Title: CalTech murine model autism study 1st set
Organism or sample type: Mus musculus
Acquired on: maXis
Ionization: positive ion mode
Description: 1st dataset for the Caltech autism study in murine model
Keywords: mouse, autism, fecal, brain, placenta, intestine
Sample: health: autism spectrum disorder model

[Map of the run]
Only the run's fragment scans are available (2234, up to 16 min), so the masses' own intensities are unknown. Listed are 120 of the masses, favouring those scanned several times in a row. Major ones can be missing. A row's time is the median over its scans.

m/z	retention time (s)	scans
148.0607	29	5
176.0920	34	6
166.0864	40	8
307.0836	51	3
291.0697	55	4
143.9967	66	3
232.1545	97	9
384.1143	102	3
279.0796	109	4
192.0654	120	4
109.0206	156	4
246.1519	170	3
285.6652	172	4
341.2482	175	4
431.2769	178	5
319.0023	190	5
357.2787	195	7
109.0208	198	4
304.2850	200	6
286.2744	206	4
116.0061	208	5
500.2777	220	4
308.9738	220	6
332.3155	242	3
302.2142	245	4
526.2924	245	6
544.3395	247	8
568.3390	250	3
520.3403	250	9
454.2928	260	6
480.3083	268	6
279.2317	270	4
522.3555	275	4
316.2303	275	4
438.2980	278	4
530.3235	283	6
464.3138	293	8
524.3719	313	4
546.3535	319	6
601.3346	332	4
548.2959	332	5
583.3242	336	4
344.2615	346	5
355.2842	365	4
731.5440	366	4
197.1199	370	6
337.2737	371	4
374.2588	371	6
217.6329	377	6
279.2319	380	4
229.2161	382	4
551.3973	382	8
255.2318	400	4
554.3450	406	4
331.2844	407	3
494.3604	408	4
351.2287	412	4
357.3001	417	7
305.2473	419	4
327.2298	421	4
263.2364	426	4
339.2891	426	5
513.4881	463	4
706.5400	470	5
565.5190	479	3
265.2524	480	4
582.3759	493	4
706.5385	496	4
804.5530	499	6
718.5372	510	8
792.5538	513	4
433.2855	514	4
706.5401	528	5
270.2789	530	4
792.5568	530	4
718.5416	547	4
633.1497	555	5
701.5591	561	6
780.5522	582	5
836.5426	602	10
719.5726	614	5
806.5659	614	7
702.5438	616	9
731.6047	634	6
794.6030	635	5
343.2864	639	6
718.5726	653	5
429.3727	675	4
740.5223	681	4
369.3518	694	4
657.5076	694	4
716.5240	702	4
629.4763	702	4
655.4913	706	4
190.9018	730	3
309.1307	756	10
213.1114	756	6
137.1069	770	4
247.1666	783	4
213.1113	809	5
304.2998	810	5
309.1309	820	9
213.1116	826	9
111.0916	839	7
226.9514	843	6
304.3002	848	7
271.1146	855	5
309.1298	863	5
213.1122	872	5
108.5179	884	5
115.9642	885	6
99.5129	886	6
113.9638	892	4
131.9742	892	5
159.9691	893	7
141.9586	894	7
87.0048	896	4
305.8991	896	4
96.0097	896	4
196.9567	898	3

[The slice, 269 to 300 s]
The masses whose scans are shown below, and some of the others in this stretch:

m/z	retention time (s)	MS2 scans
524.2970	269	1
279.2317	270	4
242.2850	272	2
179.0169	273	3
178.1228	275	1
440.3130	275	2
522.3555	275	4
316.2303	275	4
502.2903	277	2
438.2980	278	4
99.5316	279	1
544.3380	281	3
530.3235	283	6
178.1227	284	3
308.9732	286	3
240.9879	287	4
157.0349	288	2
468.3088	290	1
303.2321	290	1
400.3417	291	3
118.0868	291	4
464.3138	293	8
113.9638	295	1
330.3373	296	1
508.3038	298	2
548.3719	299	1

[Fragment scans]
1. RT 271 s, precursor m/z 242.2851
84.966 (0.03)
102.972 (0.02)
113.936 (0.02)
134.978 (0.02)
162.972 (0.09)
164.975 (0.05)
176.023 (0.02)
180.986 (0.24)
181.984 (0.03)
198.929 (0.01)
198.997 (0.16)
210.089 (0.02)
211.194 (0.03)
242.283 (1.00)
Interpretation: Tentative composition C16H36N+. A better scan would help confirm this.

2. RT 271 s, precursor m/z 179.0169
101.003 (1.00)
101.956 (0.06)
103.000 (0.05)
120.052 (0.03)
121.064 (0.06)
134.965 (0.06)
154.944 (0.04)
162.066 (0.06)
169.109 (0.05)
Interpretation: Tentative composition C4H12NaO2S2+. A better scan would help confirm this.
Assigned peaks:
101.003 = C2H6NaOS+ (loss of C2H6OS)

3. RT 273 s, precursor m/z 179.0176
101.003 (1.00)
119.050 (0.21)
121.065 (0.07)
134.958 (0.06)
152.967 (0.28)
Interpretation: Tentative composition C4H12NaO2S2+. A better scan would help confirm this.
Assigned peaks:
101.003 = C2H6NaOS+ (loss of C2H6OS)

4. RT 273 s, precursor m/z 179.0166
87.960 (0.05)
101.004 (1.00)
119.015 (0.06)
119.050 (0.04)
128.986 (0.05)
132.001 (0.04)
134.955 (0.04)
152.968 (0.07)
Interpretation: Tentative composition C4H12NaO2S2+.
Assigned peaks:
134.955 = CH4NaO2S2+ (loss of C3H8)
101.004 = C2H6NaOS+ (loss of C2H6OS)

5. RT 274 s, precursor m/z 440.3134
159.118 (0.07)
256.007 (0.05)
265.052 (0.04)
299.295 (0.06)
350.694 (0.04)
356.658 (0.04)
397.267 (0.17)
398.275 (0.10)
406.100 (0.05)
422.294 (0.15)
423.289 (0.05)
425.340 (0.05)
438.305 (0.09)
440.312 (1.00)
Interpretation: Neutral losses: NH3 to 423.289, C2H8NO4P to 299.295. Small ions: 159.118 C12H15+.

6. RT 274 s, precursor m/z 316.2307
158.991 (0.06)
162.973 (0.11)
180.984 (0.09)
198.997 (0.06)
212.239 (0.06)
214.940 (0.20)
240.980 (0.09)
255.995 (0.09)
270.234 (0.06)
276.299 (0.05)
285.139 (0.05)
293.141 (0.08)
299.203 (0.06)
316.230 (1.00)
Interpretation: Not annotated.

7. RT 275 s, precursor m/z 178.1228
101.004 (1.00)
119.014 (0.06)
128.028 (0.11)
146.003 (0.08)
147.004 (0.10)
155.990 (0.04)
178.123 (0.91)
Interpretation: Ion formula C11H16NO+; adduct and structure open. A better scan would help confirm this. Some main peaks are unassigned, so the spectrum may be mixed.

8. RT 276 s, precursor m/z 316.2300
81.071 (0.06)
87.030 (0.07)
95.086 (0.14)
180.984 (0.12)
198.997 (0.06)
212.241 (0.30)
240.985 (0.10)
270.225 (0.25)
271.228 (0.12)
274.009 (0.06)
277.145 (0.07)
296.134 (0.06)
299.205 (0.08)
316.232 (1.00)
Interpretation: Neutral losses: NH3 to 299.205, CH2O2 to 270.225. Small ions: 95.086 C7H11+.

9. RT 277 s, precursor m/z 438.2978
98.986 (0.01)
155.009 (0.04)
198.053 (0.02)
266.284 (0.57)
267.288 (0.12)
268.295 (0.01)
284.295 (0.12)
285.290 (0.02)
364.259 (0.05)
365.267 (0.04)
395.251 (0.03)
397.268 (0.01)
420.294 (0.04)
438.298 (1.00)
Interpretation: A weak lead: LPE O-16:1, C21H44NO6P, [M+H]+. A better scan would help confirm this.
Assigned peaks:
438.298 = C21H45NO6P+ precursor
284.295 = C18H38NO+
266.284 = C18H36N+

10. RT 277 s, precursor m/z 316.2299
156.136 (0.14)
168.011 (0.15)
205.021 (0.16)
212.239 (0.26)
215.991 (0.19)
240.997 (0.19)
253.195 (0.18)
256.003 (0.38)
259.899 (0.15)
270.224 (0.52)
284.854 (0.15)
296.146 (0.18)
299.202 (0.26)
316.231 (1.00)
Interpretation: Tentative composition C17H34NO2S+. Some main peaks are unassigned, so the spectrum may be mixed.

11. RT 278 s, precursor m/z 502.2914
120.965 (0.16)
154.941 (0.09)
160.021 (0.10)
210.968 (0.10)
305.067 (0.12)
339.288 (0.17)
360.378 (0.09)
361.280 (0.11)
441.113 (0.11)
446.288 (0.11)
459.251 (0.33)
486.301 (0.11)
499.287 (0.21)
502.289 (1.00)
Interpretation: Tentative composition C23H46NNaO7P+. A better scan would help confirm this.

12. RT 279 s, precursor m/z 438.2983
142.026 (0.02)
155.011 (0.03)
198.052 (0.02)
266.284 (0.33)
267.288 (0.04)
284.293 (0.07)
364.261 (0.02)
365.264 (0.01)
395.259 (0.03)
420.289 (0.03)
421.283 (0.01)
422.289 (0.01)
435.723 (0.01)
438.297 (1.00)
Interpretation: Likely the lipid LPE O-16:1 (C21H44NO6P, [M+H]+).
Assigned peaks:
438.297 = C21H45NO6P+ precursor
420.289 = C21H43NO5P+ (loss of H2O)
364.261 = C18H39NO4P+ (loss of C3H6O2)
266.284 = C18H36N+
198.052 = C5H13NO5P+
155.011 = C3H8O5P+
142.026 = C2H9NO4P+

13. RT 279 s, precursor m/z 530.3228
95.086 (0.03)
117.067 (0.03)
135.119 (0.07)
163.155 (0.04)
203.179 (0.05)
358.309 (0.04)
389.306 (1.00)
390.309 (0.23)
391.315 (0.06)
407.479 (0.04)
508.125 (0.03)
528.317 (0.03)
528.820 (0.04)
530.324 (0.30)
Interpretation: [M+H]+ of LPE 22:4, C27H48NO7P (rule-based lipid annotation).
Assigned peaks:
530.324 = C27H49NO7P+ precursor
389.306 = C25H41O3+
203.179 = C15H23+

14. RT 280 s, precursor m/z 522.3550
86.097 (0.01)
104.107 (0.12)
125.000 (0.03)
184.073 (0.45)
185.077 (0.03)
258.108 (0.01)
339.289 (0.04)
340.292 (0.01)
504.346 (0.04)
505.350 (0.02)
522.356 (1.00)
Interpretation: Level 3: LPC 18:1 | C26H52NO7P | [M+H]+.
Assigned peaks:
522.356 = C26H53NO7P+ precursor
504.346 = C26H51NO6P+ (loss of H2O)
339.289 = C21H39O3+
184.073 = C5H15NO4P+
125.000 = C2H6O4P+
104.107 = C5H14NO+

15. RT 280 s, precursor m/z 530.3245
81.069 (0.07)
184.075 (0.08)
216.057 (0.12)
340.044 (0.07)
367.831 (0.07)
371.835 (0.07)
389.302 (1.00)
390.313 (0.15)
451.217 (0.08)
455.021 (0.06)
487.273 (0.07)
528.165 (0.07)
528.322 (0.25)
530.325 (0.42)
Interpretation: Ion formula C27H49NO7P+; adduct and structure open.

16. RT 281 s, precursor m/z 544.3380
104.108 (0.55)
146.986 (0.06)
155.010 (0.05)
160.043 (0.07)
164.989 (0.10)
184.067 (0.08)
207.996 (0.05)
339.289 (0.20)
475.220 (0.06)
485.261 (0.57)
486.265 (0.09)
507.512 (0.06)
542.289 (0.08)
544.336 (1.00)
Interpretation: Tentative composition C26H52NNaO7P+.

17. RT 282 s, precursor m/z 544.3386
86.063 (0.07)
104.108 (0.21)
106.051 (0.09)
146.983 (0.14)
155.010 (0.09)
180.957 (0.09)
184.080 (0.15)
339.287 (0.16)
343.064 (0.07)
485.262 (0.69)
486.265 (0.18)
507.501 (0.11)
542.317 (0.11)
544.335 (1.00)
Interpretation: Tentative composition C26H52NNaO7P+. This ion alone may not settle the call.

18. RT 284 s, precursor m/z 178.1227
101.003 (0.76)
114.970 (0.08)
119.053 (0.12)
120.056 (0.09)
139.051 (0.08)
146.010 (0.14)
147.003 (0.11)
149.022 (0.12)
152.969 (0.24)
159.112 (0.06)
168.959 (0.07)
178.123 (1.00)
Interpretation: Tentative composition C11H16NO+. A better scan would help confirm this. Some main peaks are unassigned, so the spectrum may be mixed.

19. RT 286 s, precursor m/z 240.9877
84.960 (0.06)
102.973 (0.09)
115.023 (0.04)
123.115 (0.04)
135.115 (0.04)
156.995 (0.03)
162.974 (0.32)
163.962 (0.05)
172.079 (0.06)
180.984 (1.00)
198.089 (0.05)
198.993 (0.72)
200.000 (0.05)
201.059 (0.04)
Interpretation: Reads as inorganic or metal-containing ion.

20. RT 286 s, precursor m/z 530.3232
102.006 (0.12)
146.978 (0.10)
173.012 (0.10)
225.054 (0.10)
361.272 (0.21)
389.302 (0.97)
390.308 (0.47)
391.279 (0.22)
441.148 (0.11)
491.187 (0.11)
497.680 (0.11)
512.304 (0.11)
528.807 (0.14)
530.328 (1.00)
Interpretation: Ion formula C27H49NO7P+; adduct and structure open.

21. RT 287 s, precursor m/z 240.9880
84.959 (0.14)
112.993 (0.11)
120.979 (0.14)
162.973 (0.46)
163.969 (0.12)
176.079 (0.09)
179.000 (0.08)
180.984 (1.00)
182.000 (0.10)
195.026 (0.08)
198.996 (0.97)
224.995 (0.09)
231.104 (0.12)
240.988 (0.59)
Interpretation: Reads as inorganic or metal-containing ion. A better scan would help confirm this.

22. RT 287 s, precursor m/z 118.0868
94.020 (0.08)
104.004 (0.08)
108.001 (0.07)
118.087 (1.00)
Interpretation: Tentative composition C5H12NO2+. A better scan would help confirm this.

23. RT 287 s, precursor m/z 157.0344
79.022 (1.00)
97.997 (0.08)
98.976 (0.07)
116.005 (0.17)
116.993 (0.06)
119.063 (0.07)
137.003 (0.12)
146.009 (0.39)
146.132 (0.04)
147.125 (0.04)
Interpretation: Tentative composition C4H13O2S2+.
Assigned peaks:
79.022 = C2H7OS+ (loss of C2H6OS)

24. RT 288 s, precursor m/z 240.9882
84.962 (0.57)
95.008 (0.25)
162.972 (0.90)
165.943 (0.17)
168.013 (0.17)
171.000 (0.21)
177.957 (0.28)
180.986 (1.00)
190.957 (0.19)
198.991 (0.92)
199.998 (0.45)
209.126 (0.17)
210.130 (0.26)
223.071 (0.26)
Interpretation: Reads as inorganic or metal-containing ion. A better scan would help confirm this.

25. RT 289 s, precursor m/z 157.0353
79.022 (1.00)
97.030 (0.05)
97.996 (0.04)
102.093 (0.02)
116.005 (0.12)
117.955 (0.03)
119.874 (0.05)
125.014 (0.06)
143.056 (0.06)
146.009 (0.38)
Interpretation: Tentative composition C4H13O2S2+.
Assigned peaks:
79.022 = C2H7OS+ (loss of C2H6OS)

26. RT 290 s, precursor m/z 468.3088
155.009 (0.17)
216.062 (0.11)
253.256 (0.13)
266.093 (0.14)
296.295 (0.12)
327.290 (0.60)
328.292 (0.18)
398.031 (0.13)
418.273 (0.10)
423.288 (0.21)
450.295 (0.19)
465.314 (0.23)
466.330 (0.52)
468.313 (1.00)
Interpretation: Lipid: LPE 17:0 (C22H46NO7P, [M+H]+).
Assigned peaks:
468.313 = C22H47NO7P+ precursor
423.288 = C21H44O6P+ (loss of CH3NO)
418.273 = C21H41NO5P+
327.290 = C20H39O3+
296.295 = C19H38NO+
216.062 = C5H15NO6P+

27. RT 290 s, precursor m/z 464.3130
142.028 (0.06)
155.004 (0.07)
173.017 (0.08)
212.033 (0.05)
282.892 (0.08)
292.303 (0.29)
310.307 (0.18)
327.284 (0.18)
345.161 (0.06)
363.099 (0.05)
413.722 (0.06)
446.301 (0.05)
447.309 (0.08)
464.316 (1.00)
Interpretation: Tentative composition C23H47NO6P+.

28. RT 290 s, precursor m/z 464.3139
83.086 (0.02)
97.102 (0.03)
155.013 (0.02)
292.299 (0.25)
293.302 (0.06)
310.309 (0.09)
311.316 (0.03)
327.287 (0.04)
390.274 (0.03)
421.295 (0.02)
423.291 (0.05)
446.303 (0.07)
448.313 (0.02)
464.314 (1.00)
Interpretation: A weak lead: LPE O-18:2, C23H46NO6P, [M+H]+. A better scan would help confirm this.
Assigned peaks:
464.314 = C23H47NO6P+ precursor
446.303 = C23H45NO5P+ (loss of H2O)
292.299 = C20H38N+
97.102 = C7H13+
83.086 = C6H11+

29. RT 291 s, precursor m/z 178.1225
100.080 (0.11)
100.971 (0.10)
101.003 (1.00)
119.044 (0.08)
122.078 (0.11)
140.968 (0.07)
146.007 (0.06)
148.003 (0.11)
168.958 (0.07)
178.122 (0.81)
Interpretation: Tentative composition C11H16NO+. A better scan would help confirm this. Some main peaks are unassigned, so the spectrum may be mixed.

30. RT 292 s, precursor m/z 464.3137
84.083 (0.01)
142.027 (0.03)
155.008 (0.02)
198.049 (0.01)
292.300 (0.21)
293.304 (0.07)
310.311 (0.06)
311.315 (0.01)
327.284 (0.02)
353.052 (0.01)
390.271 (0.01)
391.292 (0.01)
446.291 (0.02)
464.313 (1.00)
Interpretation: Likely the lipid LPE O-18:2 (C23H46NO6P, [M+H]+).
Assigned peaks:
464.313 = C23H47NO6P+ precursor
310.311 = C20H40NO+
292.300 = C20H38N+
142.027 = C2H9NO4P+

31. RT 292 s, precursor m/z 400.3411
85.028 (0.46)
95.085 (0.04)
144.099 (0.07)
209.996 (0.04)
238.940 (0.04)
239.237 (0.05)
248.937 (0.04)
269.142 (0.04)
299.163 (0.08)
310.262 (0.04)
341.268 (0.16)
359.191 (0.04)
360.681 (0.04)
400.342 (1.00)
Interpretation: Ion formula C23H46NO4+; adduct and structure open. Likely class: Fatty Acyls.
Assigned peaks:
400.342 = C23H46NO4+ precursor
341.268 = C20H37O4+ (loss of C3H9N)
239.237 = C16H31O+
95.085 = C7H11+
85.028 = C4H5O2+

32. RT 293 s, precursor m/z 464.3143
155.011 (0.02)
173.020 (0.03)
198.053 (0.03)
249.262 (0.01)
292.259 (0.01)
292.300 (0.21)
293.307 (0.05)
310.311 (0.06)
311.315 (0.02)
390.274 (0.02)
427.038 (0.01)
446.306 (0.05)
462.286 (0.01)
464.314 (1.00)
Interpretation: C23H47NO6P+; most likely C23H46NO6P as [M+H]+. No structure assigned. Likely class: Glycerophospholipids.
Assigned peaks:
464.314 = C23H47NO6P+ precursor
446.306 = C23H45NO5P+ (loss of H2O)
310.311 = C20H40NO+
292.300 = C20H38N+
198.053 = C5H13NO5P+
155.011 = C3H8O5P+
Chance of each structure for C23H46NO6P [M+H]+:
14% CCCCCC=CCC=CCCCCCCCCNCCOP(=O)(O)OCC(O)CO (in silico)
86% none of these

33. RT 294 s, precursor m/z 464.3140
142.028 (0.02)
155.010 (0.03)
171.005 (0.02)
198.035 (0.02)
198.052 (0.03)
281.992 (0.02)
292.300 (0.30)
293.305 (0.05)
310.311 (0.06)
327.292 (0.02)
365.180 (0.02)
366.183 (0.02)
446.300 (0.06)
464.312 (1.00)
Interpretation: Likely the lipid LPE O-18:2 (C23H46NO6P, [M+H]+).
Assigned peaks:
464.312 = C23H47NO6P+ precursor
310.311 = C20H40NO+
292.300 = C20H38N+
198.052 = C5H13NO5P+
171.005 = C3H8O6P+
155.010 = C3H8O5P+

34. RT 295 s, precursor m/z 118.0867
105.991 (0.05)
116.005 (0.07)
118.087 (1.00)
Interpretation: Tentative composition C5H12NO2+. A better scan would help confirm this.

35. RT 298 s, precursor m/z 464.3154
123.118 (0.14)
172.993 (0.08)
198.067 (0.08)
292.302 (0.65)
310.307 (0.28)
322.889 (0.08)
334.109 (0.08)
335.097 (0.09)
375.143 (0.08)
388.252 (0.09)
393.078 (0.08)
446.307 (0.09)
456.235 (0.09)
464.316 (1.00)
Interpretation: Ion formula C23H47NO6P+; adduct and structure open. A better scan would help confirm this.

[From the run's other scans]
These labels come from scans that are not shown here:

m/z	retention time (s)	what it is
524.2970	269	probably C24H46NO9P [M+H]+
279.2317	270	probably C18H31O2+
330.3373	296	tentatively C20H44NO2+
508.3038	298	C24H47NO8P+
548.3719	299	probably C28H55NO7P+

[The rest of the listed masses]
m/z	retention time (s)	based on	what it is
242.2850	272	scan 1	tentatively C16H36N+
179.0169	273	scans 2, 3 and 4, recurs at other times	tentatively C4H12NaO2S2+ (perhaps background, or a peak's tail)
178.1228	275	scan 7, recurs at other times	probably C11H16NO+ (the spectrum may be mixed) (perhaps background, or a peak's tail)
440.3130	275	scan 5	unassigned
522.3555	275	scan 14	LPC 18:1, C26H52NO7P [M+H]+
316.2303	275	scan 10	tentatively C17H34NO2S+ (the spectrum may be mixed)
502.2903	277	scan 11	tentatively C23H46NNaO7P+
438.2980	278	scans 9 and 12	likely LPE O-16:1, C21H44NO6P [M+H]+
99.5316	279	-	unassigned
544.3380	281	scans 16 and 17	tentatively C26H52NNaO7P+
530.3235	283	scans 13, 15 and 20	LPE 22:4, C27H48NO7P [M+H]+
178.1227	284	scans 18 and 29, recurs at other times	tentatively C11H16NO+ (the spectrum may be mixed) (perhaps background, or a peak's tail)
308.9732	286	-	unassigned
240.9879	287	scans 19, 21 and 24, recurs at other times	probably an inorganic or metal-containing ion (perhaps background, or a peak's tail)
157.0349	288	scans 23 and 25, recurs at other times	tentatively C4H13O2S2+ (perhaps background, or a peak's tail)
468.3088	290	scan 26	LPE 17:0, C22H46NO7P [M+H]+
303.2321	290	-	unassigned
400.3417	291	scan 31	C23H46NO4+
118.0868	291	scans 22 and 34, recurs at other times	tentatively C5H12NO2+ (perhaps background, or a peak's tail)
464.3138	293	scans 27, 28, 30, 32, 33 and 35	likely LPE O-18:2, C23H46NO6P [M+H]+
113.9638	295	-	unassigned